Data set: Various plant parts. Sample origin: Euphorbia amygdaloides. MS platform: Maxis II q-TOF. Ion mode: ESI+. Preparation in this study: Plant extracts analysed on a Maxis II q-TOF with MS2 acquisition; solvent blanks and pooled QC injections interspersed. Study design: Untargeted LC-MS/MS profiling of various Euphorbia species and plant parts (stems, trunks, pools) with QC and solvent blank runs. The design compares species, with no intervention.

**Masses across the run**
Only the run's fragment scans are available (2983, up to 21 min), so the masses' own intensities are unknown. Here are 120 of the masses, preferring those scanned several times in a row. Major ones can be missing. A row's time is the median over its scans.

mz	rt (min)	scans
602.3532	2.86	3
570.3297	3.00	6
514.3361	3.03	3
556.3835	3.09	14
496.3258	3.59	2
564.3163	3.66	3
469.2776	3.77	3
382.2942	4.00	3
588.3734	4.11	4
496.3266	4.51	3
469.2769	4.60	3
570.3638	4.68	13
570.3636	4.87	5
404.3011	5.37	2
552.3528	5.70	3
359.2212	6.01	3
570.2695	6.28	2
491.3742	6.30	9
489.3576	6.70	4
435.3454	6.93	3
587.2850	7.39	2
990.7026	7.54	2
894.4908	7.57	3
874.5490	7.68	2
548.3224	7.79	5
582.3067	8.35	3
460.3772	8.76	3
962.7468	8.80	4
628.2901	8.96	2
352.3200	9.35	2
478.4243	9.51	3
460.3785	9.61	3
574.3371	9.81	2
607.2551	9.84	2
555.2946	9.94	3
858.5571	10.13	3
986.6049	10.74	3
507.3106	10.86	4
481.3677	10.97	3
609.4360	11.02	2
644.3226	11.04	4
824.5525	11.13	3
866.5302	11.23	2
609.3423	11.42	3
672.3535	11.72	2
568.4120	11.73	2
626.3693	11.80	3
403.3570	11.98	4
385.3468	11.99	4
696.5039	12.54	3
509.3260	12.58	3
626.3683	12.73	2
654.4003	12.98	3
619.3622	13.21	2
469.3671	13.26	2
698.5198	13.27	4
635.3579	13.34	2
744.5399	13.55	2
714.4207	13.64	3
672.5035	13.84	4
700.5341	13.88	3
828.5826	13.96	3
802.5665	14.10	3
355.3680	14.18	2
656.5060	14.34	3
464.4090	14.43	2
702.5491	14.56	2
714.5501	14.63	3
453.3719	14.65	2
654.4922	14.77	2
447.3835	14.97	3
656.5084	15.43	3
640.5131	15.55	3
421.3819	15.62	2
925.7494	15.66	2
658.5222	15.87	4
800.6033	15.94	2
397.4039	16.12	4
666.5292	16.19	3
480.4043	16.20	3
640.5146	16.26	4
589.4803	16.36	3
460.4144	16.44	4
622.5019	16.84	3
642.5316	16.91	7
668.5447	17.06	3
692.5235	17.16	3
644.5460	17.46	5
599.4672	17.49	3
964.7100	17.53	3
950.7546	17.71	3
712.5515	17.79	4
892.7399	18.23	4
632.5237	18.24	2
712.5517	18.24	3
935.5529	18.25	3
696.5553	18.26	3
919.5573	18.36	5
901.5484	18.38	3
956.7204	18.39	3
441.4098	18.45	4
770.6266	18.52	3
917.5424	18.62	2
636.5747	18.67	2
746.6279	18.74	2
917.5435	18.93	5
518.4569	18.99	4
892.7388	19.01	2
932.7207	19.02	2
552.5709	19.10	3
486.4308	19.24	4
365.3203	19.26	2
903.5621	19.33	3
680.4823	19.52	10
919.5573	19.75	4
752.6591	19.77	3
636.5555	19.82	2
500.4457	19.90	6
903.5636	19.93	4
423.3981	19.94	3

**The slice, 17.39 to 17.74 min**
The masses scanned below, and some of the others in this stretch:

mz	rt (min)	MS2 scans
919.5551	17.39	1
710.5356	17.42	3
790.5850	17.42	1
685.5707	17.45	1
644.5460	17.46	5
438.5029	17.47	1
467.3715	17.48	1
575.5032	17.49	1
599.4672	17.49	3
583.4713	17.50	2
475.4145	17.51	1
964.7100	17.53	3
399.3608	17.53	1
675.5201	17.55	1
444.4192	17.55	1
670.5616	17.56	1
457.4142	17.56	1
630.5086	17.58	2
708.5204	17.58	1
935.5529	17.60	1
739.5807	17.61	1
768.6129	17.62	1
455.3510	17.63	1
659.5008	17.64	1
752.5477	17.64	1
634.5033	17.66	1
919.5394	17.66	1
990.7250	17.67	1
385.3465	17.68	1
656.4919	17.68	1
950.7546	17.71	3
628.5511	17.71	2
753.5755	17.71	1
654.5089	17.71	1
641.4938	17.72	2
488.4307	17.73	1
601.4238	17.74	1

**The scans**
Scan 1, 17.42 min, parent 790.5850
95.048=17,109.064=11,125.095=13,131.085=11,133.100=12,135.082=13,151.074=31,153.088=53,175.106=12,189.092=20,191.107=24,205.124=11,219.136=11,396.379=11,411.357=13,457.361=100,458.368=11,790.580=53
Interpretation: By mass alone: 131.085 C10H11+, 109.064 C7H9O+.

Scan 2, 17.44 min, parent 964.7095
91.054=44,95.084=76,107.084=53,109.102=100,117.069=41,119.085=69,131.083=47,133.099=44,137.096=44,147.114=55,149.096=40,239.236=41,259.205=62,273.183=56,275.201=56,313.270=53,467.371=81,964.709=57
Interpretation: By mass alone: 137.096 C9H13O+, 119.085 C9H11+, 117.069 C9H9+, 91.054 C7H7+. Commonly read as 91.054 (benzyl or tropylium), though other structures fit.

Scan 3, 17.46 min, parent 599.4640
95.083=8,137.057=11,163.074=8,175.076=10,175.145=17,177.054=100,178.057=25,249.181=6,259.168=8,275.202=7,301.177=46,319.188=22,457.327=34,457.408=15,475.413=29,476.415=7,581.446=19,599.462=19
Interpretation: Tentative composition C38H63O5+. This scan alone may not settle the call.
Peaks: 599.462 C38H63O5+ precursor; 475.413 C31H55O3+; 457.327 C29H45O4+; 319.188 C19H27O4+; 301.177 C19H25O3+; 259.168 C17H23O2+; 177.054 C10H9O3+; 163.074 C10H11O2+

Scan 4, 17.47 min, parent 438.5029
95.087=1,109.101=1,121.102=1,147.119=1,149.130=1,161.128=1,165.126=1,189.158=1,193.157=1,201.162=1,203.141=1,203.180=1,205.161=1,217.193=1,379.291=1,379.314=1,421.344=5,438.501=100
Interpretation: By mass alone: 109.101 C8H13+.

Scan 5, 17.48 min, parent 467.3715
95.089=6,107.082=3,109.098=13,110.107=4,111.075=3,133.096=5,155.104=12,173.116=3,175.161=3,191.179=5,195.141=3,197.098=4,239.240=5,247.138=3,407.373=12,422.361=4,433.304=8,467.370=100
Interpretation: By mass alone: 173.116 C9H17O3+.

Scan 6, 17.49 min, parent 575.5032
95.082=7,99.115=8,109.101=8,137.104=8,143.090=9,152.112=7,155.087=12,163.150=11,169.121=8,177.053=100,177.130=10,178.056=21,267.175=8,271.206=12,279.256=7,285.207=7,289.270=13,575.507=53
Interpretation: Not annotated.

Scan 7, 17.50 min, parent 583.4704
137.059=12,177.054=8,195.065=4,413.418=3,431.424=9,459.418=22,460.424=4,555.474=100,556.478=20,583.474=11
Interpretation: Tentative composition C38H63O4+.
Peaks: 583.474 C38H63O4+ precursor; 555.474 C37H63O3+ (CO lost); 459.418 C31H55O2+; 431.424 C30H55O+; 177.054 C10H9O3+; 137.059 C8H9O2+

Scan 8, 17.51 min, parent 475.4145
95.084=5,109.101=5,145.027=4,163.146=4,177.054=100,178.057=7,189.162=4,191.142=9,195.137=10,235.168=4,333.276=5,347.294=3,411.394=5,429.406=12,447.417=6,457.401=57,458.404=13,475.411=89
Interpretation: The ion is C31H55O3+.

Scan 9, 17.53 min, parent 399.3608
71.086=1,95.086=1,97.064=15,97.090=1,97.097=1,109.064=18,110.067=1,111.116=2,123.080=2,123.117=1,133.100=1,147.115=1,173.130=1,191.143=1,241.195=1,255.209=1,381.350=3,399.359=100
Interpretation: Likely formula C28H46O ([M+H]+, ion C28H47O+).
Peaks: 399.359 C28H47O+ precursor; 381.350 C28H45+ (H2O lost); 255.209 C19H27+; 191.143 C13H19O+; 147.115 C11H15+; 123.117 C9H15+; 123.080 C8H11O+; 111.116 C8H15+; 109.064 C7H9O+; 97.064 C6H9O+; 71.086 C5H11+
Chance of each structure for C28H46O [M+H]+: campest-4-en-3-one, CC(C)C(C)CCC(C)C1CCC2C3CCC4=CC(=O)CCC4(C)C3CCC12C 0.45; CCC(C)CCCC(C)C1CCC2C3CCC4=CC(=O)CCC4(C)C3CCC12C 0.10; CCC(CCCC1CCC2C3CCC4=CC(=O)CCC4(C)C3CCC12C)C(C)C 0.04; CC(C)CCCC(C)C1CCC2C3C(C)CC4=CC(=O)CCC4(C)C3CCC12C 0.04; CC(C)CCCC(C)C1CCC2C3CC(C)C4=CC(=O)CCC4(C)C3CCC12C 0.04; not listed 0.33

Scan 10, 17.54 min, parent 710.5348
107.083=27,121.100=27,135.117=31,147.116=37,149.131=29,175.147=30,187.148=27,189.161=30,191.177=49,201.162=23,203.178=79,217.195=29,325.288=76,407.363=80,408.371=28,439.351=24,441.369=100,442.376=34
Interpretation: Tentative composition C44H72NO6+.
Peaks: 442.376 C30H50O2+•; 441.369 C30H49O2+; 408.371 C30H48+•; 407.363 C30H47+; 325.288 C24H37+; 217.195 C16H25+; 203.178 C15H23+; 201.162 C15H21+; 187.148 C14H19+; 175.147 C13H19+; 149.131 C11H17+; 147.116 C11H15+; 135.117 C10H15+

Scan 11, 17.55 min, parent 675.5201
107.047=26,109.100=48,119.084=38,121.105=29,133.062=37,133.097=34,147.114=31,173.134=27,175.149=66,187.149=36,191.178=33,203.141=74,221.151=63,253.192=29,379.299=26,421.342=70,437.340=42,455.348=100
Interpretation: By mass alone: 109.100 C8H13+.

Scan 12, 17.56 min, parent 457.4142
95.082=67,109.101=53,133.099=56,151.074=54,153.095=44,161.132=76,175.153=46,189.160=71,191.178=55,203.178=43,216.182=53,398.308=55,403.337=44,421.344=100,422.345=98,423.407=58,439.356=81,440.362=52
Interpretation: Tentative composition C30H53N2O+. Some main peaks are unassigned, so the spectrum may be mixed.

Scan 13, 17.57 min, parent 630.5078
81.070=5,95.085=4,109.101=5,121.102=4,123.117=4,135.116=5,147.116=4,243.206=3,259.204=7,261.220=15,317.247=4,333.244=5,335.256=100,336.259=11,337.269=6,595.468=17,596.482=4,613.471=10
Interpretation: The fragments point to diacylglycerol: DG 18:3_18:3, C39H64O5, [M+NH4]+. Chain lengths come from the fragments; sn-positions and double-bond positions are open.
Peaks: 595.468 C39H63O4+ (H2O + NH3 lost); 335.256 C21H35O3+; 261.220 C18H29O+; 259.204 C18H27O+; 147.116 C11H15+; 135.116 C10H15+; 109.101 C8H13+; 95.085 C7H11+; 81.070 C6H9+

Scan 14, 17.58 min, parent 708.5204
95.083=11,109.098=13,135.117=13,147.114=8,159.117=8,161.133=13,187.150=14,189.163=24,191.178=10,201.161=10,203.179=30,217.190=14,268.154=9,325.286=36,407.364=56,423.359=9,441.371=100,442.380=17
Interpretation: Unknown.

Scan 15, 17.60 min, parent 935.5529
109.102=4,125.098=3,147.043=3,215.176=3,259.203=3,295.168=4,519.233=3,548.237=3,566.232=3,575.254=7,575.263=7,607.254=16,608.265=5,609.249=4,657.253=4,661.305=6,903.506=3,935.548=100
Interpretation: Unassigned.

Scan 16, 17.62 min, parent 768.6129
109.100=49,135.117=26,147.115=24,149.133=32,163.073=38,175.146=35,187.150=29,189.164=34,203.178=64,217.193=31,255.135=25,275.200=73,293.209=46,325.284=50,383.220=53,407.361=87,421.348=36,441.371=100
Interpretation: Likely formula C48H78O6 ([M+NH4]+, ion C48H82NO6+).
Peaks: 441.371 C30H49O2+; 421.348 C23H49O6+; 383.220 C24H31O4+; 293.209 C18H29O3+; 275.200 C18H27O2+; 203.178 C15H23+; 189.164 C14H21+; 135.117 C10H15+; 109.100 C8H13+

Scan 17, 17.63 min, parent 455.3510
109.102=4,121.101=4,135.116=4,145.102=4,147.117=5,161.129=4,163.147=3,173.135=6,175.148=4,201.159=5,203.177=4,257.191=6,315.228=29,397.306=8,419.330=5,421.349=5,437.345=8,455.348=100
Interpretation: The ion is C30H47O3+. This scan alone may not settle the call.

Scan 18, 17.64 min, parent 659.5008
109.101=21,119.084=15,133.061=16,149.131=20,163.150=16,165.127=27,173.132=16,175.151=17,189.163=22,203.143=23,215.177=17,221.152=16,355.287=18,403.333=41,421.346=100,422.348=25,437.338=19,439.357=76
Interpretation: By mass alone: 173.132 C13H17+, 149.131 C11H17+, 109.101 C8H13+.

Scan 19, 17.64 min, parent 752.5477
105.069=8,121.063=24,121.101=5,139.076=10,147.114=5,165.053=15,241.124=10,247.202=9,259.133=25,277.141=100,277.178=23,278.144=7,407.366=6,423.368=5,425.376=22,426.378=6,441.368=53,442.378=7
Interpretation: By mass alone: 105.069 C8H9+.

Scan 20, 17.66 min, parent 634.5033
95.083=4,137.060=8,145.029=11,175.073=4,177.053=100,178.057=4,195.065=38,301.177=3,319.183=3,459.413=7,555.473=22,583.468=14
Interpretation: Likely formula C38H64O6 ([M+NH4]+, ion C38H68NO6+). Class: Cinnamic acids and derivatives.
Peaks: 555.473 C37H63O3+ (CH5NO3 lost); 195.065 C10H11O4+; 177.053 C10H9O3+
Chance of each structure for C38H64O6 [M+NH4]+: COc1cc(C=CC(=O)OCCCCCCCCCCCCCCCCCCCCCCCCCCCC(=O)O)ccc1O (in silico) 0.11; not listed 0.89

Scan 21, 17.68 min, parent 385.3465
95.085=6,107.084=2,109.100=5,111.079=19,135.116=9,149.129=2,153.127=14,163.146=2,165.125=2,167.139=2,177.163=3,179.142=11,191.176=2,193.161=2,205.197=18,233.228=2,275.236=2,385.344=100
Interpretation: Tentative composition C27H45O+.
Peaks: 385.344 C27H45O+ precursor; 275.236 C19H31O+; 179.142 C12H19O+; 177.163 C13H21+; 153.127 C10H17O+; 135.116 C10H15+; 111.079 C7H11O+; 109.100 C8H13+; 107.084 C8H11+; 95.085 C7H11+

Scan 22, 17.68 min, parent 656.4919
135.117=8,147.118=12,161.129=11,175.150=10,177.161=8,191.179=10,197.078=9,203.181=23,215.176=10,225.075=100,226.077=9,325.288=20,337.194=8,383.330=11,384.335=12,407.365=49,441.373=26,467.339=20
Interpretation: By mass alone: 135.117 C10H15+.

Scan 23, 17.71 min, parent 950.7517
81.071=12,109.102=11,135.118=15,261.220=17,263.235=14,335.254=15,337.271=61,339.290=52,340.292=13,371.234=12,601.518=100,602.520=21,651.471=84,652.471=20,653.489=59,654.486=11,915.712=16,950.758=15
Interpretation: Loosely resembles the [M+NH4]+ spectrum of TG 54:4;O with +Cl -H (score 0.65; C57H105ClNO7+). Neutral losses: H2O + NH3 to 915.712.

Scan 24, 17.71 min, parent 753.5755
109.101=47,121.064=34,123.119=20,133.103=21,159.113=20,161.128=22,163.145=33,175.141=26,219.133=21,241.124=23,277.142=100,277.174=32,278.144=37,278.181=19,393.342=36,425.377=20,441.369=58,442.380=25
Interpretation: Tentative composition C46H77N2O6+.
Peaks: 442.380 C30H50O2+•; 441.369 C30H49O2+; 425.377 C30H49O+; 277.174 C12H25N2O5+; 277.142 C16H21O4+; 219.133 C9H19N2O4+; 121.064 C8H9O+; 109.101 C8H13+

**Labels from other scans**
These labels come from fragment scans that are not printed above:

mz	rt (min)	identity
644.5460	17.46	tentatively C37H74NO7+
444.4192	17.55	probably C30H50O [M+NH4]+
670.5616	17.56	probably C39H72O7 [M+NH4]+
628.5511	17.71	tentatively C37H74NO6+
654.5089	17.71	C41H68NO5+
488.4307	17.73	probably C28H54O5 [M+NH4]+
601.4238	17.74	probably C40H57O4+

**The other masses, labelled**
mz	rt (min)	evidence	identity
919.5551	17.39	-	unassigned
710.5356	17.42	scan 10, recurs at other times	tentatively C44H72NO6+ (perhaps background, or a peak's tail)
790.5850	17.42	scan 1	unassigned
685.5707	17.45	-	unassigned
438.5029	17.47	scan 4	unassigned
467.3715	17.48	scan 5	unassigned
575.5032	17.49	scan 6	unassigned
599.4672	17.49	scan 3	tentatively C38H63O5+
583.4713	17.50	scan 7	tentatively C38H63O4+
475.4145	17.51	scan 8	probably C31H55O3+
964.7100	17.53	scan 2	unassigned
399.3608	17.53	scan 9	probably C28H46O [M+H]+
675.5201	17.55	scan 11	unassigned
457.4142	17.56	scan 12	tentatively C30H53N2O+ (the spectrum may be mixed)
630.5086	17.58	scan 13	DG 18:3_18:3, C39H64O5 [M+NH4]+
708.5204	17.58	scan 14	unassigned
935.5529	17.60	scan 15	unassigned
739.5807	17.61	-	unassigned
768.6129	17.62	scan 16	probably C48H78O6 [M+NH4]+
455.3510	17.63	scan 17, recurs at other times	probably C30H47O3+ (perhaps background, or a peak's tail)
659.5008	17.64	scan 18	unassigned
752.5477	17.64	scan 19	unassigned
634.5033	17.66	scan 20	probably C38H64O6 [M+NH4]+
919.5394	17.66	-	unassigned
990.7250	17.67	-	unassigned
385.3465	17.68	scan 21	tentatively C27H45O+
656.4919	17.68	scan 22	unassigned
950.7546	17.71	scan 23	unassigned
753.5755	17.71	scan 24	tentatively C46H77N2O6+
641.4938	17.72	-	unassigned